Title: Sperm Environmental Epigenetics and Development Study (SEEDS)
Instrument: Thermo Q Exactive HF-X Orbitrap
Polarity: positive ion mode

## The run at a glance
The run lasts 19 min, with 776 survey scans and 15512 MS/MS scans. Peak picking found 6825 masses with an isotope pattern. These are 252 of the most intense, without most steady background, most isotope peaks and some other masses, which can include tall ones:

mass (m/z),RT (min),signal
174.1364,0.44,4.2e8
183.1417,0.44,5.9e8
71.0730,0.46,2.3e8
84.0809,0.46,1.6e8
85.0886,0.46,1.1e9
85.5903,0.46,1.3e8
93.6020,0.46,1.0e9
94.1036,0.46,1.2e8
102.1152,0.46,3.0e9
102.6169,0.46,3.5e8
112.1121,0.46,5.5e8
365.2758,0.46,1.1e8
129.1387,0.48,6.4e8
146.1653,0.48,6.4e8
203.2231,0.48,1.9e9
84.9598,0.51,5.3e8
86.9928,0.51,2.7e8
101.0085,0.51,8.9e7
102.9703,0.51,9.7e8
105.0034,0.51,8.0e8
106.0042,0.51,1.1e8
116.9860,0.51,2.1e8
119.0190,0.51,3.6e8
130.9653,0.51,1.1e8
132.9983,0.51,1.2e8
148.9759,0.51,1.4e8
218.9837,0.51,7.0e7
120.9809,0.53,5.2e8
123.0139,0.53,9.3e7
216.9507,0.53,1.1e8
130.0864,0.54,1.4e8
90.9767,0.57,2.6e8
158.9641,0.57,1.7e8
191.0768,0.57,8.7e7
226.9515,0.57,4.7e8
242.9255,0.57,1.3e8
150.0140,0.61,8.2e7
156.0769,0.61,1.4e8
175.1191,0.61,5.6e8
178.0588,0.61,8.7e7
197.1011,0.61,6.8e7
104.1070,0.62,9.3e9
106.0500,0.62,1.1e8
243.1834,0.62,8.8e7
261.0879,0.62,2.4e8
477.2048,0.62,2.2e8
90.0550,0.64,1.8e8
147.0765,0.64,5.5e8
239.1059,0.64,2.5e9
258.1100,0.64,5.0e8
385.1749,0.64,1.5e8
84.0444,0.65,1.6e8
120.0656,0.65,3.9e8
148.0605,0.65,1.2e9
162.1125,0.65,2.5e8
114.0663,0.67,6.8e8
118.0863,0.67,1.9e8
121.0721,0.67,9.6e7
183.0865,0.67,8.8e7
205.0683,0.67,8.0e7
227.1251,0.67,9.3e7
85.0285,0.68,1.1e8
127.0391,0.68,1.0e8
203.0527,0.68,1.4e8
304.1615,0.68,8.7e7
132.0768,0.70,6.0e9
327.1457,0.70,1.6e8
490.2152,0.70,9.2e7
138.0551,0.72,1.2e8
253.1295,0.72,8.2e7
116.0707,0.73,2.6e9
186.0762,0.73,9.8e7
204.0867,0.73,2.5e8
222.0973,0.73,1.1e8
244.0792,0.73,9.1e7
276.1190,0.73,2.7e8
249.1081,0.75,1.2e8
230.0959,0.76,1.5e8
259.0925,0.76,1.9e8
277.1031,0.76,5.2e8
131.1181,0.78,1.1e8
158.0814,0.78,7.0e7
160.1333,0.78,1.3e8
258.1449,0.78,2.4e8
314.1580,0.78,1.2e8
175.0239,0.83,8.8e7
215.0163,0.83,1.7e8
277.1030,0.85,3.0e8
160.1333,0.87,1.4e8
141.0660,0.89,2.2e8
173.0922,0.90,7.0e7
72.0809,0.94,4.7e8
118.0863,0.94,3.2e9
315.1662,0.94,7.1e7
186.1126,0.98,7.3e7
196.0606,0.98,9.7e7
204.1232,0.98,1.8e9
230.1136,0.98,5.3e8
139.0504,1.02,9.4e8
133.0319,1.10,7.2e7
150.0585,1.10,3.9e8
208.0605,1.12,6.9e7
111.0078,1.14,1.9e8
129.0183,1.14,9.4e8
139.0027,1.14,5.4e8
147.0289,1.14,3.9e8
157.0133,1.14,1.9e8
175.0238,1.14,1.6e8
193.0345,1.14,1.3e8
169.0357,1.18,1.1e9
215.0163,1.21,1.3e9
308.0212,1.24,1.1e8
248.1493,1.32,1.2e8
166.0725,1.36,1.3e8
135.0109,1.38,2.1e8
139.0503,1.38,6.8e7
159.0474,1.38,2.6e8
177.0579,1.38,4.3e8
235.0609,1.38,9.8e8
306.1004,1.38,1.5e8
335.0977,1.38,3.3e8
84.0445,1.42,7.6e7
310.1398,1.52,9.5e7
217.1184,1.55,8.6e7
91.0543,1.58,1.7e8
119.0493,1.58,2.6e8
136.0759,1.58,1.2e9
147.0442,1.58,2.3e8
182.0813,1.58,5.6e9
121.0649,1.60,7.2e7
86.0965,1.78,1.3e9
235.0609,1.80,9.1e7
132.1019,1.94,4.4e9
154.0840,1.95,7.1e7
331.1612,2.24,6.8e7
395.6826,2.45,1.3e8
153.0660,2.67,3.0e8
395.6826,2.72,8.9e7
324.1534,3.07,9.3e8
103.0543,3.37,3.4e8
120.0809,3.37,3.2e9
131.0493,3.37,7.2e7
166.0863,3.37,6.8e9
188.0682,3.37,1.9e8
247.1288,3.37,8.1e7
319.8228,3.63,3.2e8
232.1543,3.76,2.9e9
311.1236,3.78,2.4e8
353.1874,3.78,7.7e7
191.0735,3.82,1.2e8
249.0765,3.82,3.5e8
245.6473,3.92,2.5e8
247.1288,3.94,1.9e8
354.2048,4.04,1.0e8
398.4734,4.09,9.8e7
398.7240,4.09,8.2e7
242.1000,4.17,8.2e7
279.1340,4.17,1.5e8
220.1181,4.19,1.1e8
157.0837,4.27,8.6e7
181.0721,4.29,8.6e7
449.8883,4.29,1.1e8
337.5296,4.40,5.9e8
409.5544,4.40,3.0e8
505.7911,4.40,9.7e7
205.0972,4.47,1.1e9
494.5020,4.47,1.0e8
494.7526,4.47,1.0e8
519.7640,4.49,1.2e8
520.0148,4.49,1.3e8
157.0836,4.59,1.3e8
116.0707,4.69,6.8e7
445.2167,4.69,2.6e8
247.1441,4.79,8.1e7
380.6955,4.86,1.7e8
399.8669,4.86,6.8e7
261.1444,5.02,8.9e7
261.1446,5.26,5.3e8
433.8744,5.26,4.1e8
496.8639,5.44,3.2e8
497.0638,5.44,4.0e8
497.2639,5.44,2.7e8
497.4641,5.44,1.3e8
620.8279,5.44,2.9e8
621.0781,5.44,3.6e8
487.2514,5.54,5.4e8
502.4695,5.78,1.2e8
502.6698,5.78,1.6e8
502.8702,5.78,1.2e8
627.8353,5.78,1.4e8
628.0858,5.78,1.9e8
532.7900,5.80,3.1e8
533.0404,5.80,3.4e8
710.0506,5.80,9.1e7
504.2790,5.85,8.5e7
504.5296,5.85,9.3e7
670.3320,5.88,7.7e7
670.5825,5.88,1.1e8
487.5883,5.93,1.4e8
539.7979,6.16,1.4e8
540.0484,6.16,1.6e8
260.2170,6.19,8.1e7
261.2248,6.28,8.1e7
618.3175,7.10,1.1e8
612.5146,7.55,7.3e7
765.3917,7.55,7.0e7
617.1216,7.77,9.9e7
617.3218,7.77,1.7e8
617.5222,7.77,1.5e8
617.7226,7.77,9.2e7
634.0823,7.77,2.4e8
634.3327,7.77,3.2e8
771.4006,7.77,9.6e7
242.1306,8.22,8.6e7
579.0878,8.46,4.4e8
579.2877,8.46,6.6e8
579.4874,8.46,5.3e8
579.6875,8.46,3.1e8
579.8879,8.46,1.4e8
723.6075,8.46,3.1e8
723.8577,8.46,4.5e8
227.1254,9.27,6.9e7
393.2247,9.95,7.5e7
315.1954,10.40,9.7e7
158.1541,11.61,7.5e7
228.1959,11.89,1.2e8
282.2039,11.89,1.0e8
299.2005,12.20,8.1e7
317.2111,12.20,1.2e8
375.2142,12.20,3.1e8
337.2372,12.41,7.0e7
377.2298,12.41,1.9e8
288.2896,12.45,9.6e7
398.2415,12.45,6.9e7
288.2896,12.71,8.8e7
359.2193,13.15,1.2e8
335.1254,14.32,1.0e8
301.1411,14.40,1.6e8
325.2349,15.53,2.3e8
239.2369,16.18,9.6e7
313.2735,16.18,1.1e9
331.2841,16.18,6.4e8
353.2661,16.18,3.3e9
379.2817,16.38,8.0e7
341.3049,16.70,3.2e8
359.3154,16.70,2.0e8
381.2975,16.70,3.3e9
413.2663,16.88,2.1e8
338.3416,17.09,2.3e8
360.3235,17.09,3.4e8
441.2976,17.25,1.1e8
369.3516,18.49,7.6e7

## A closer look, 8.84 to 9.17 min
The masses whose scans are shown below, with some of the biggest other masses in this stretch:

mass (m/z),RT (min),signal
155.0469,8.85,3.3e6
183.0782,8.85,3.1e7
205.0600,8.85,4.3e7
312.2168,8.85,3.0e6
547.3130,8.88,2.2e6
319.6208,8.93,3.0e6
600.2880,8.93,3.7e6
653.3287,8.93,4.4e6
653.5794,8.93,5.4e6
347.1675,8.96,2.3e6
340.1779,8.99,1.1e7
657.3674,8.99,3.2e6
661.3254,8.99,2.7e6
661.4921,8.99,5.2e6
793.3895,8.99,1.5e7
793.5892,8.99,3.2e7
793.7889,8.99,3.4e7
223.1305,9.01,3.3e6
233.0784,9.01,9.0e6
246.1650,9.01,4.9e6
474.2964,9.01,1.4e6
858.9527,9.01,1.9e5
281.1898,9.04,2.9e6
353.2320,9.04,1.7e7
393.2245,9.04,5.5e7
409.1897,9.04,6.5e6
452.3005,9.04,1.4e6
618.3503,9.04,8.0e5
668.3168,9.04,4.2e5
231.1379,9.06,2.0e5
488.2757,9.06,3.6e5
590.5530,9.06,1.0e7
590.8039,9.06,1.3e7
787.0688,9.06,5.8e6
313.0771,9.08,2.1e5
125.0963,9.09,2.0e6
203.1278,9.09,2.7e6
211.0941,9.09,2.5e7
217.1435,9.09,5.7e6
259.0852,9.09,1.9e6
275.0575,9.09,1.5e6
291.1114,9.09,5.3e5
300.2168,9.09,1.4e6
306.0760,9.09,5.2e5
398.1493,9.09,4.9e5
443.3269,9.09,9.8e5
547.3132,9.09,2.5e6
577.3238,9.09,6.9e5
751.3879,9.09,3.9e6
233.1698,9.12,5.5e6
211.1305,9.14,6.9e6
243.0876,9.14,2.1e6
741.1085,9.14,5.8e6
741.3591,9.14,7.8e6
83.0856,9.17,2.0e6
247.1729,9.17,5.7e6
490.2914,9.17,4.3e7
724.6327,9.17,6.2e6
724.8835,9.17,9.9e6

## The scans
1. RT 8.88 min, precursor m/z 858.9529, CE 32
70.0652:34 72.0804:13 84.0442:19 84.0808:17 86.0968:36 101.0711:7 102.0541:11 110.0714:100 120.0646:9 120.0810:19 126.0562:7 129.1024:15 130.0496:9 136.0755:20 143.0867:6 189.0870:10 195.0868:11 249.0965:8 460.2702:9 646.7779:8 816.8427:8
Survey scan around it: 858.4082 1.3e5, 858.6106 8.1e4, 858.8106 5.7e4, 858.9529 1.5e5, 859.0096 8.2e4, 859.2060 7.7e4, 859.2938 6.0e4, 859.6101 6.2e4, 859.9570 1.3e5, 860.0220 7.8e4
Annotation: Low-mass fragments fit 136.0755 C8H10NO+, 130.0496 C5H8NO3+, 129.1024 C6H13N2O+, 120.0810 C8H10N+, 110.0714 C5H8N3+, 101.0711 C4H9N2O+, 86.0968 C5H12N+, 84.0808 C5H10N+, 84.0442 C4H6NO+, 72.0804 C4H10N+, 70.0652 C4H8N+. The spectrum may be mixed.

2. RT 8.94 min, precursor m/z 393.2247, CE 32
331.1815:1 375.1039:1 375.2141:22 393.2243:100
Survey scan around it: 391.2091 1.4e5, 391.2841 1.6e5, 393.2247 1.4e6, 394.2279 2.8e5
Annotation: Ion formula C20H34NaO6+; adduct and structure open.
Ranked candidates for C20H34O6 [M+Na]+: 6-keto-PGF1a, CCCCCC(O)C=CC1C(O)CC(O)C1CC(=O)CCCCC(=O)O 34% | grayanotoxin III, CC1(O)CC23CC(O)C4(O)C(CC(O)C4(C)C)C(C)(O)C2CCC1C3O 5% | Kalmanol, CC1(O)CC2(O)CC(O)C3(O)C(CC(O)C3(C)C)C(C)(O)C3CCC1C32 4% | none of these 57%
Peak assignments: 375.2141: C20H32NaO5+ (H2O lost) | 393.2243: C20H34NaO6+ (precursor)

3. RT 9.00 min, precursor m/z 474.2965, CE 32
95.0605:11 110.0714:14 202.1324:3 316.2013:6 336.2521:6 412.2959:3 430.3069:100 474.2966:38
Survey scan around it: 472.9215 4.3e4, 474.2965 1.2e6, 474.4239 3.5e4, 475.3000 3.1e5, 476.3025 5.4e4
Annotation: Ion formula C26H40N3O5+; adduct and structure open.
Peak assignments: 95.0605: C5H7N2+ | 110.0714: C5H8N3+ | 316.2013: C18H26N3O2+ | 430.3069: C25H40N3O3+ (CO2 lost) | 474.2966: C26H40N3O5+ (precursor)

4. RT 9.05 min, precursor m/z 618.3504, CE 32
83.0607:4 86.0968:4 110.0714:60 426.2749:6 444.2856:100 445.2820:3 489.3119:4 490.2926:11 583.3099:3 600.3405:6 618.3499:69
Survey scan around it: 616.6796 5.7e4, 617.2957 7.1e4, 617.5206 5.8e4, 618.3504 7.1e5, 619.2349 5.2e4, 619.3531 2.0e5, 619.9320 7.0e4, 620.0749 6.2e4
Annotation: Tentative composition C31H48N5O8+.
Peak assignments: 86.0968: C5H12N+ | 110.0714: C5H8N3+ | 426.2749: C25H36N3O3+ | 444.2856: C25H38N3O4+ | 490.2926: C26H40N3O6+ | 600.3405: C31H46N5O7+ (H2O lost) | 618.3499: C31H48N5O8+ (precursor)

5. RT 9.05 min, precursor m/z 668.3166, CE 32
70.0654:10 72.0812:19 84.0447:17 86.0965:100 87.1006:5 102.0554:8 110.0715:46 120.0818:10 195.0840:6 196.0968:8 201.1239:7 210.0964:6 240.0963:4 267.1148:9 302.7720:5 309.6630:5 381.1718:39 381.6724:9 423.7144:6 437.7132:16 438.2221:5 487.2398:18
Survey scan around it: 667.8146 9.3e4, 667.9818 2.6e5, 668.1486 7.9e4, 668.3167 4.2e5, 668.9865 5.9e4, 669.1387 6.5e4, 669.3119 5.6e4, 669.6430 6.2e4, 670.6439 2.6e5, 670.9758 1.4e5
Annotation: Low-mass fragments fit 110.0715 C5H8N3+, 102.0554 C4H8NO2+, 86.0965 C5H12N+, 84.0447 C4H6NO+, 72.0812 C4H10N+, 70.0654 C4H8N+. The spectrum may be mixed.

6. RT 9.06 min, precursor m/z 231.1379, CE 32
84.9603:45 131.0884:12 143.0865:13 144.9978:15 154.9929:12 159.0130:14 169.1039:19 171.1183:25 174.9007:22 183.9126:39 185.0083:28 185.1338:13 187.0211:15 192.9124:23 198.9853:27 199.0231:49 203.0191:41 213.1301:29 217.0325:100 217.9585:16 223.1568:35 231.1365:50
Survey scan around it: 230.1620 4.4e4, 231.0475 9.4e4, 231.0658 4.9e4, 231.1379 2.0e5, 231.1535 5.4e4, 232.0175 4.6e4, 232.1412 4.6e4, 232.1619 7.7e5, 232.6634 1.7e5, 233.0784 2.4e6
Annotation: Tentative composition C15H19O2+. May be an in-source fragment. Much of the strong signal is not assigned to this ion.

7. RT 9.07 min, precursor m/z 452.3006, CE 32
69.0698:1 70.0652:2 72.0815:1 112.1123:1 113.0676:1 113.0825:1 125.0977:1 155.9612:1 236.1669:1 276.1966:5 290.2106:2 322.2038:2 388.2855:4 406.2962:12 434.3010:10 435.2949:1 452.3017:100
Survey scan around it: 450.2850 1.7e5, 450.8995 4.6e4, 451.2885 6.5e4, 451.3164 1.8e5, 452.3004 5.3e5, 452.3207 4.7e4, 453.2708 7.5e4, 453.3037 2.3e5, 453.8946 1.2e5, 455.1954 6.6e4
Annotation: Tentative composition C25H42NO6+.
Peak assignments: 69.0698: C5H9+ | 70.0652: C4H8N+ | 72.0815: C4H10N+ | 112.1123: C7H14N+ | 276.1966: C17H26NO2+ | 388.2855: C24H38NO3+ (CH2O2 + H2O lost) | 406.2962: C24H40NO4+ (CH2O2 lost) | 452.3017: C25H42NO6+ (precursor)

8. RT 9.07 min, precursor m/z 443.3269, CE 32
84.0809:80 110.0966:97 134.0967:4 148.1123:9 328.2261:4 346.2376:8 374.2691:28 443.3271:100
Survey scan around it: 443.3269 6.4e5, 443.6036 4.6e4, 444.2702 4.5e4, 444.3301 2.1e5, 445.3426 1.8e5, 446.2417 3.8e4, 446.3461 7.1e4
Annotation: C27H43N2O3+; most likely C27H42N2O3 as [M+H]+. No structure assigned.
Peak assignments: 84.0809: C5H10N+ | 110.0966: C7H12N+ | 148.1123: C10H14N+ | 346.2376: C21H32NO3+ (C6H11N lost) | 374.2691: C23H36NO3+ (C4H7N lost) | 443.3271: C27H43N2O3+ (precursor)

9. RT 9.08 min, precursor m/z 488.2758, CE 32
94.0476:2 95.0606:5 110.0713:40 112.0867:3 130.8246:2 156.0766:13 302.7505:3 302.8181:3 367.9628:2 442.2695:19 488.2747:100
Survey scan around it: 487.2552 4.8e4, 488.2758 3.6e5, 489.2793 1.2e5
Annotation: Tentative composition C26H38N3O6+.
Peak assignments: 95.0606: C5H7N2+ | 110.0713: C5H8N3+ | 112.0867: C5H10N3+ | 156.0766: C6H10N3O2+ | 442.2695: C25H36N3O4+ (CH2O2 lost) | 488.2747: C26H38N3O6+ (precursor)

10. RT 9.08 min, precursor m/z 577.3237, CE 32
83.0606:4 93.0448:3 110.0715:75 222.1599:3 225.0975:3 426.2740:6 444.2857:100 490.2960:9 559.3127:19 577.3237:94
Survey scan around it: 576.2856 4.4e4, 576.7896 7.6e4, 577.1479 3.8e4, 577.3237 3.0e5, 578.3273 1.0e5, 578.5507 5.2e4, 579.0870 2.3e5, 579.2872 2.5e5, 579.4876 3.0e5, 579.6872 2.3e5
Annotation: Mass differences fit H2O to 559.3127. Low-mass fragments fit 110.0715 C5H8N3+.

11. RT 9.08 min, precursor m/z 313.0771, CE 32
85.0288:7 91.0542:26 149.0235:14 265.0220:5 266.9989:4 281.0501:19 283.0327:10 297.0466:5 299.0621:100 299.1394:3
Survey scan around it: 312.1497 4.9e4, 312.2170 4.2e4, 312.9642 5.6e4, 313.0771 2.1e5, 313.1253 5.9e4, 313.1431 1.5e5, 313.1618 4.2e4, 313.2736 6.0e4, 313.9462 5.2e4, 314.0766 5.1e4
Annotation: Low-mass fragments fit 91.0542 C7H7+, 85.0288 C4H5O2+. The spectrum may be mixed.

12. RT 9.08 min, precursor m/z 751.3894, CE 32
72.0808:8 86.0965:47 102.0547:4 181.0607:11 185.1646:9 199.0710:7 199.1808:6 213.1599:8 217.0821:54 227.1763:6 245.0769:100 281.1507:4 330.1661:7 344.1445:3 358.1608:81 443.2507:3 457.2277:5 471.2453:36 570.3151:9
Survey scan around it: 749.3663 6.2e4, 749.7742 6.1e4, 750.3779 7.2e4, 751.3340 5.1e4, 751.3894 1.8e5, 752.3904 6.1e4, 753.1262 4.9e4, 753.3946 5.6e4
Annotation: C35H55N6O12+; most likely C35H54N6O12 as [M+H]+. No structure assigned.
Peak assignments: 72.0808: C4H10N+ | 86.0965: C5H12N+ | 181.0607: C8H9N2O3+ | 185.1646: C10H21N2O+ | 199.0710: C8H11N2O4+ | 199.1808: C11H23N2O+ | 213.1599: C11H21N2O2+ | 217.0821: C8H13N2O5+ | 227.1763: C12H23N2O2+ | 245.0769: C9H13N2O6+ | 330.1661: C14H24N3O6+ | 358.1608: C15H24N3O7+ | 457.2277: C19H37O12+

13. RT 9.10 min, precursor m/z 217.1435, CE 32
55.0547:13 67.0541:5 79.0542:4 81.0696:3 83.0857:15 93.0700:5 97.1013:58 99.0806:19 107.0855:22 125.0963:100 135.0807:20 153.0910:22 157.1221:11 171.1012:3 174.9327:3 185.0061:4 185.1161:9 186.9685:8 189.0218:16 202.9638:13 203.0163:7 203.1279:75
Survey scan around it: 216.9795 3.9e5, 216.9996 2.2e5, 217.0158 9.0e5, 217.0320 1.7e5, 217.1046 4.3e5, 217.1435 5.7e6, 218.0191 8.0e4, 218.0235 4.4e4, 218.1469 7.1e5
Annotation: [M+H]+ of C11H20O4; best candidate, uncertain: Dimethyl azelate, COC(=O)CCCCCCCC(=O)OC. Class: Fatty Acyls.
Ranked candidates for C11H20O4 [M+H]+: Dimethyl azelate, COC(=O)CCCCCCCC(=O)OC 61% | 10-Methoxy-10-oxodecanoic acid, COC(=O)CCCCCCCCC(=O)O 4% | none of these 35%
Peak assignments: 55.0547: C4H7+ | 67.0541: C5H7+ | 83.0857: C6H11+ | 93.0700: C7H9+ | 97.1013: C7H13+ | 99.0806: C6H11O+ | 107.0855: C8H11+ | 125.0963: C8H13O+ (C3H8O3 lost) | 135.0807: C9H11O+ | 153.0910: C9H13O2+ | 157.1221: C9H17O2+ (C2H4O2 lost) | 203.1279: C10H19O4+ (CH2 lost)

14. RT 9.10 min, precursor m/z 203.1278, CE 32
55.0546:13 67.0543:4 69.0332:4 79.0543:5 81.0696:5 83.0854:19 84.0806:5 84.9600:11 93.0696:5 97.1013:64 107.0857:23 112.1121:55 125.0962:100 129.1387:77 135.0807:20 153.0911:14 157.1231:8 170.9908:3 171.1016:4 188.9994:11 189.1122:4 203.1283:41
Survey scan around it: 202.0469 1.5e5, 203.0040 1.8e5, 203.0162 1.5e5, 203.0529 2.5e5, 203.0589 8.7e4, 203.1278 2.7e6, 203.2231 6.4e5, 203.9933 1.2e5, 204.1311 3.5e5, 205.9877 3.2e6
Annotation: Comes out with scan 13, which has this ion among its fragments, so it may be a piece broken off in the ion source. From this scan alone: Ion formula C10H19O4+; adduct and structure open. May be an in-source fragment.
Peak assignments: 55.0546: C4H7+ | 79.0543: C6H7+ | 81.0696: C6H9+ | 83.0854: C6H11+ | 93.0696: C7H9+ | 97.1013: C7H13+ | 107.0857: C8H11+ | 125.0962: C8H13O+ (C2H6O3 lost) | 135.0807: C9H11O+ | 153.0911: C9H13O2+ | 157.1231: C9H17O2+ (CH2O2 lost) | 171.1016: C9H15O3+ (CH4O lost) | 203.1283: C10H19O4+ (precursor)

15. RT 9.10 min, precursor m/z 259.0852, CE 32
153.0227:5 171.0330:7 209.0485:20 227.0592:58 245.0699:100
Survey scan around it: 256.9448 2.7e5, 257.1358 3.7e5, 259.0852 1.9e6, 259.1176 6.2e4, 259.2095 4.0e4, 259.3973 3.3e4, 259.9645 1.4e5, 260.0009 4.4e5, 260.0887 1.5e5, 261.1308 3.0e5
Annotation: Reads as metal adduct ion.

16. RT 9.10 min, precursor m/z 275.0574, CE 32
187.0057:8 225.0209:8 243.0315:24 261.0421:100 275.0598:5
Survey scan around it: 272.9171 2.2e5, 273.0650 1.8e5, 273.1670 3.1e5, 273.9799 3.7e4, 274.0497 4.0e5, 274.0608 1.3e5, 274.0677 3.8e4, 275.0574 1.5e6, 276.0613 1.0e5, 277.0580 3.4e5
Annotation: Mass differences fit CH4O to 243.0315. Ranked ion formulas (unconfirmed): C10H12N4NaO2S+ 0.10.

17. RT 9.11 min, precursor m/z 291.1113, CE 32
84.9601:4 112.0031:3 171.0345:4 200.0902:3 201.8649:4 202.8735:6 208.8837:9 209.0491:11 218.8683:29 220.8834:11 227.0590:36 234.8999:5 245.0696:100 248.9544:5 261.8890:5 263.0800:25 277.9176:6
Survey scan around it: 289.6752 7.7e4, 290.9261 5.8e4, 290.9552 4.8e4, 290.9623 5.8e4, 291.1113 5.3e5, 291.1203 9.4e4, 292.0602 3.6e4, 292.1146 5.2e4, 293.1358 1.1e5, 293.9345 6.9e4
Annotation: Mass differences fit C2H4 to 263.0800, C2H6O to 245.0696.

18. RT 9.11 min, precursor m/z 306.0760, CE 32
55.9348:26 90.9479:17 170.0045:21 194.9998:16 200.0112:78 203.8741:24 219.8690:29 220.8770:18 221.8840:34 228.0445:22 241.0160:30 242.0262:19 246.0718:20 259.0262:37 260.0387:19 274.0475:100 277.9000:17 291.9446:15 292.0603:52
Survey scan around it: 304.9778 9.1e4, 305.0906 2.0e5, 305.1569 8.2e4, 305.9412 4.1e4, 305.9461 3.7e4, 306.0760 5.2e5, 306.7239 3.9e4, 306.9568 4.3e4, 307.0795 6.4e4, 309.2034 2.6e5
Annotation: Probably not a sample metabolite as such: iron adduct ion, FeC12H21NO3Na+. A better scan would help confirm this.

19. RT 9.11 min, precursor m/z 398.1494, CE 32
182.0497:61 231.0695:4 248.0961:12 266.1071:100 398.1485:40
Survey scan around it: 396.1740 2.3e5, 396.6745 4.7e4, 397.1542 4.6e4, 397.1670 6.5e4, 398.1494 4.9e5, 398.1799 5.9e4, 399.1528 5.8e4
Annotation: [M+H]+ of C16H23N5O5S, probably 2-Methylthioribosyl-trans-zeatin, CSc1nc(NCC=C(C)CO)c2ncn(C3OC(CO)C(O)C3O)c2n1.
Ranked candidates for C16H23N5O5S [M+H]+: 2-Methylthioribosyl-trans-zeatin, CSc1nc(NCC=C(C)CO)c2ncn(C3OC(CO)C(O)C3O)c2n1 71% | none of these 29%
Peak assignments: 182.0497: C6H8N5S+ | 266.1071: C11H16N5OS+ | 398.1485: C16H24N5O5S+ (precursor)

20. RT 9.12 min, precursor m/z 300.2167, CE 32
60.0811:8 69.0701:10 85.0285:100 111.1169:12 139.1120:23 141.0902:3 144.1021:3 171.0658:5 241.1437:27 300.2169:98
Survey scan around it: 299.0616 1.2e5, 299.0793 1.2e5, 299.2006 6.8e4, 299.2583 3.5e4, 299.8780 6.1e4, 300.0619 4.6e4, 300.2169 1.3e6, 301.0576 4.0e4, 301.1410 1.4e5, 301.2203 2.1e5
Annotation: [M+H]+ of CAR 9:1, C16H29NO4 (rule-based lipid annotation). The chain is known only by its carbons and double bonds.
Peak assignments: 60.0811: C3H10N+ | 69.0701: C5H9+ | 85.0285: C4H5O2+ | 111.1169: C8H15+ | 139.1120: C9H15O+ | 171.0658: C8H11O4+ | 241.1437: C13H21O4+ (C3H9N lost) | 300.2169: C16H30NO4+ (precursor)

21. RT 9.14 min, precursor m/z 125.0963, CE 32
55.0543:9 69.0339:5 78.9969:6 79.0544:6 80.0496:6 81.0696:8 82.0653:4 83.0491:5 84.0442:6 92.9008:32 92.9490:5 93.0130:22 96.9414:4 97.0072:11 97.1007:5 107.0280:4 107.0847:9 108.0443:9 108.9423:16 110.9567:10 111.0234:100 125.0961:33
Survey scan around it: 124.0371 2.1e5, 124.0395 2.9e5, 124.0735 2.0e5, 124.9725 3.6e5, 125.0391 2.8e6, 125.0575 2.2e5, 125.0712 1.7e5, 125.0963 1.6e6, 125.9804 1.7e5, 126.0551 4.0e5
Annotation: Comes out with scan 13, which has this ion among its fragments, so it may be a piece formed before the scan. Without that clue: Ion formula C8H13O+; adduct and structure open. A better scan would help confirm this. Much of the strong signal is not assigned to this ion. The spectrum may be mixed.

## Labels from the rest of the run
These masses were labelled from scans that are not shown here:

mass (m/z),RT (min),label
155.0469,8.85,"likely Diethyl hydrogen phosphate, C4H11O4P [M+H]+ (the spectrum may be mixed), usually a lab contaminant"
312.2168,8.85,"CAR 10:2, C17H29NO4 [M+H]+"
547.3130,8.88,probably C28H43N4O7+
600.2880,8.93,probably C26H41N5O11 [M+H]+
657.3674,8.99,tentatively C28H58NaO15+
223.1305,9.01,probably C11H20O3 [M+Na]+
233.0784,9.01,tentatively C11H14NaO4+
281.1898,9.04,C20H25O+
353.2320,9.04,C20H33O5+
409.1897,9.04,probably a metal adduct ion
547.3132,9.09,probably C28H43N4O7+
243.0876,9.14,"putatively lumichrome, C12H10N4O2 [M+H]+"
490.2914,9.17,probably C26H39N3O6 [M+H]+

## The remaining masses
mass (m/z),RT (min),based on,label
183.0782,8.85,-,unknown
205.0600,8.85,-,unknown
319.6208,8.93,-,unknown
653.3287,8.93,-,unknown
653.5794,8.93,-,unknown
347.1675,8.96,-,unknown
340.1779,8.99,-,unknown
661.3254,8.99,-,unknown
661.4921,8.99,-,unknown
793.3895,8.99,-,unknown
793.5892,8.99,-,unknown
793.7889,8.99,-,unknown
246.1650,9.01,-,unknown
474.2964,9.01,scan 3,C26H40N3O5+
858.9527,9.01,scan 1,unknown
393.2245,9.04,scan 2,C20H34NaO6+
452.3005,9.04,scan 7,tentatively C25H42NO6+
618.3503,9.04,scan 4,tentatively C31H48N5O8+
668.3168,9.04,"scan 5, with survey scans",probably an isotope peak of 667.9831
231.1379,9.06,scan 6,tentatively C15H19O2+ (the spectrum may be mixed)
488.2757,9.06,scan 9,tentatively C26H38N3O6+
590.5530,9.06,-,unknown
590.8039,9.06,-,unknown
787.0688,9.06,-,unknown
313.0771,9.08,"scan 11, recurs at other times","unknown (perhaps background, or a peak's tail)"
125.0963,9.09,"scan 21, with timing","C8H13O+, probably an in-source fragment of the molecule that gives 217.1435 (tentatively Dimethyl azelate)"
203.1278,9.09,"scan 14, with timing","C10H19O4+, probably an in-source fragment of the molecule that gives 217.1435 (tentatively Dimethyl azelate)"
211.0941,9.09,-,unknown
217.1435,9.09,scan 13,"tentatively Dimethyl azelate, C11H20O4 [M+H]+"
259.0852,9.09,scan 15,probably a metal adduct ion
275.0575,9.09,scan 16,unknown
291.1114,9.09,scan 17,unknown
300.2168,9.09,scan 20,"CAR 9:1, C16H29NO4 [M+H]+"
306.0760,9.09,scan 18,probably an iron adduct ion
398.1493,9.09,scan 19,"likely 2-Methylthioribosyl-trans-zeatin, C16H23N5O5S [M+H]+"
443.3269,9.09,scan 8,probably C27H42N2O3 [M+H]+
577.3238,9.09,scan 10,unknown
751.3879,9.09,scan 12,probably C35H54N6O12 [M+H]+
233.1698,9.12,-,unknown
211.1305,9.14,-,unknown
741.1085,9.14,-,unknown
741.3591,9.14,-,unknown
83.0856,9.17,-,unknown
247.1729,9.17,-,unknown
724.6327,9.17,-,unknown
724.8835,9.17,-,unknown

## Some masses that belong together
- At 9.09 min, 3 masses probably come from one molecule, tentatively Dimethyl azelate (C11H20O4): 217.1435 [M+H]+, 125.0963 fragment and 203.1278 fragment.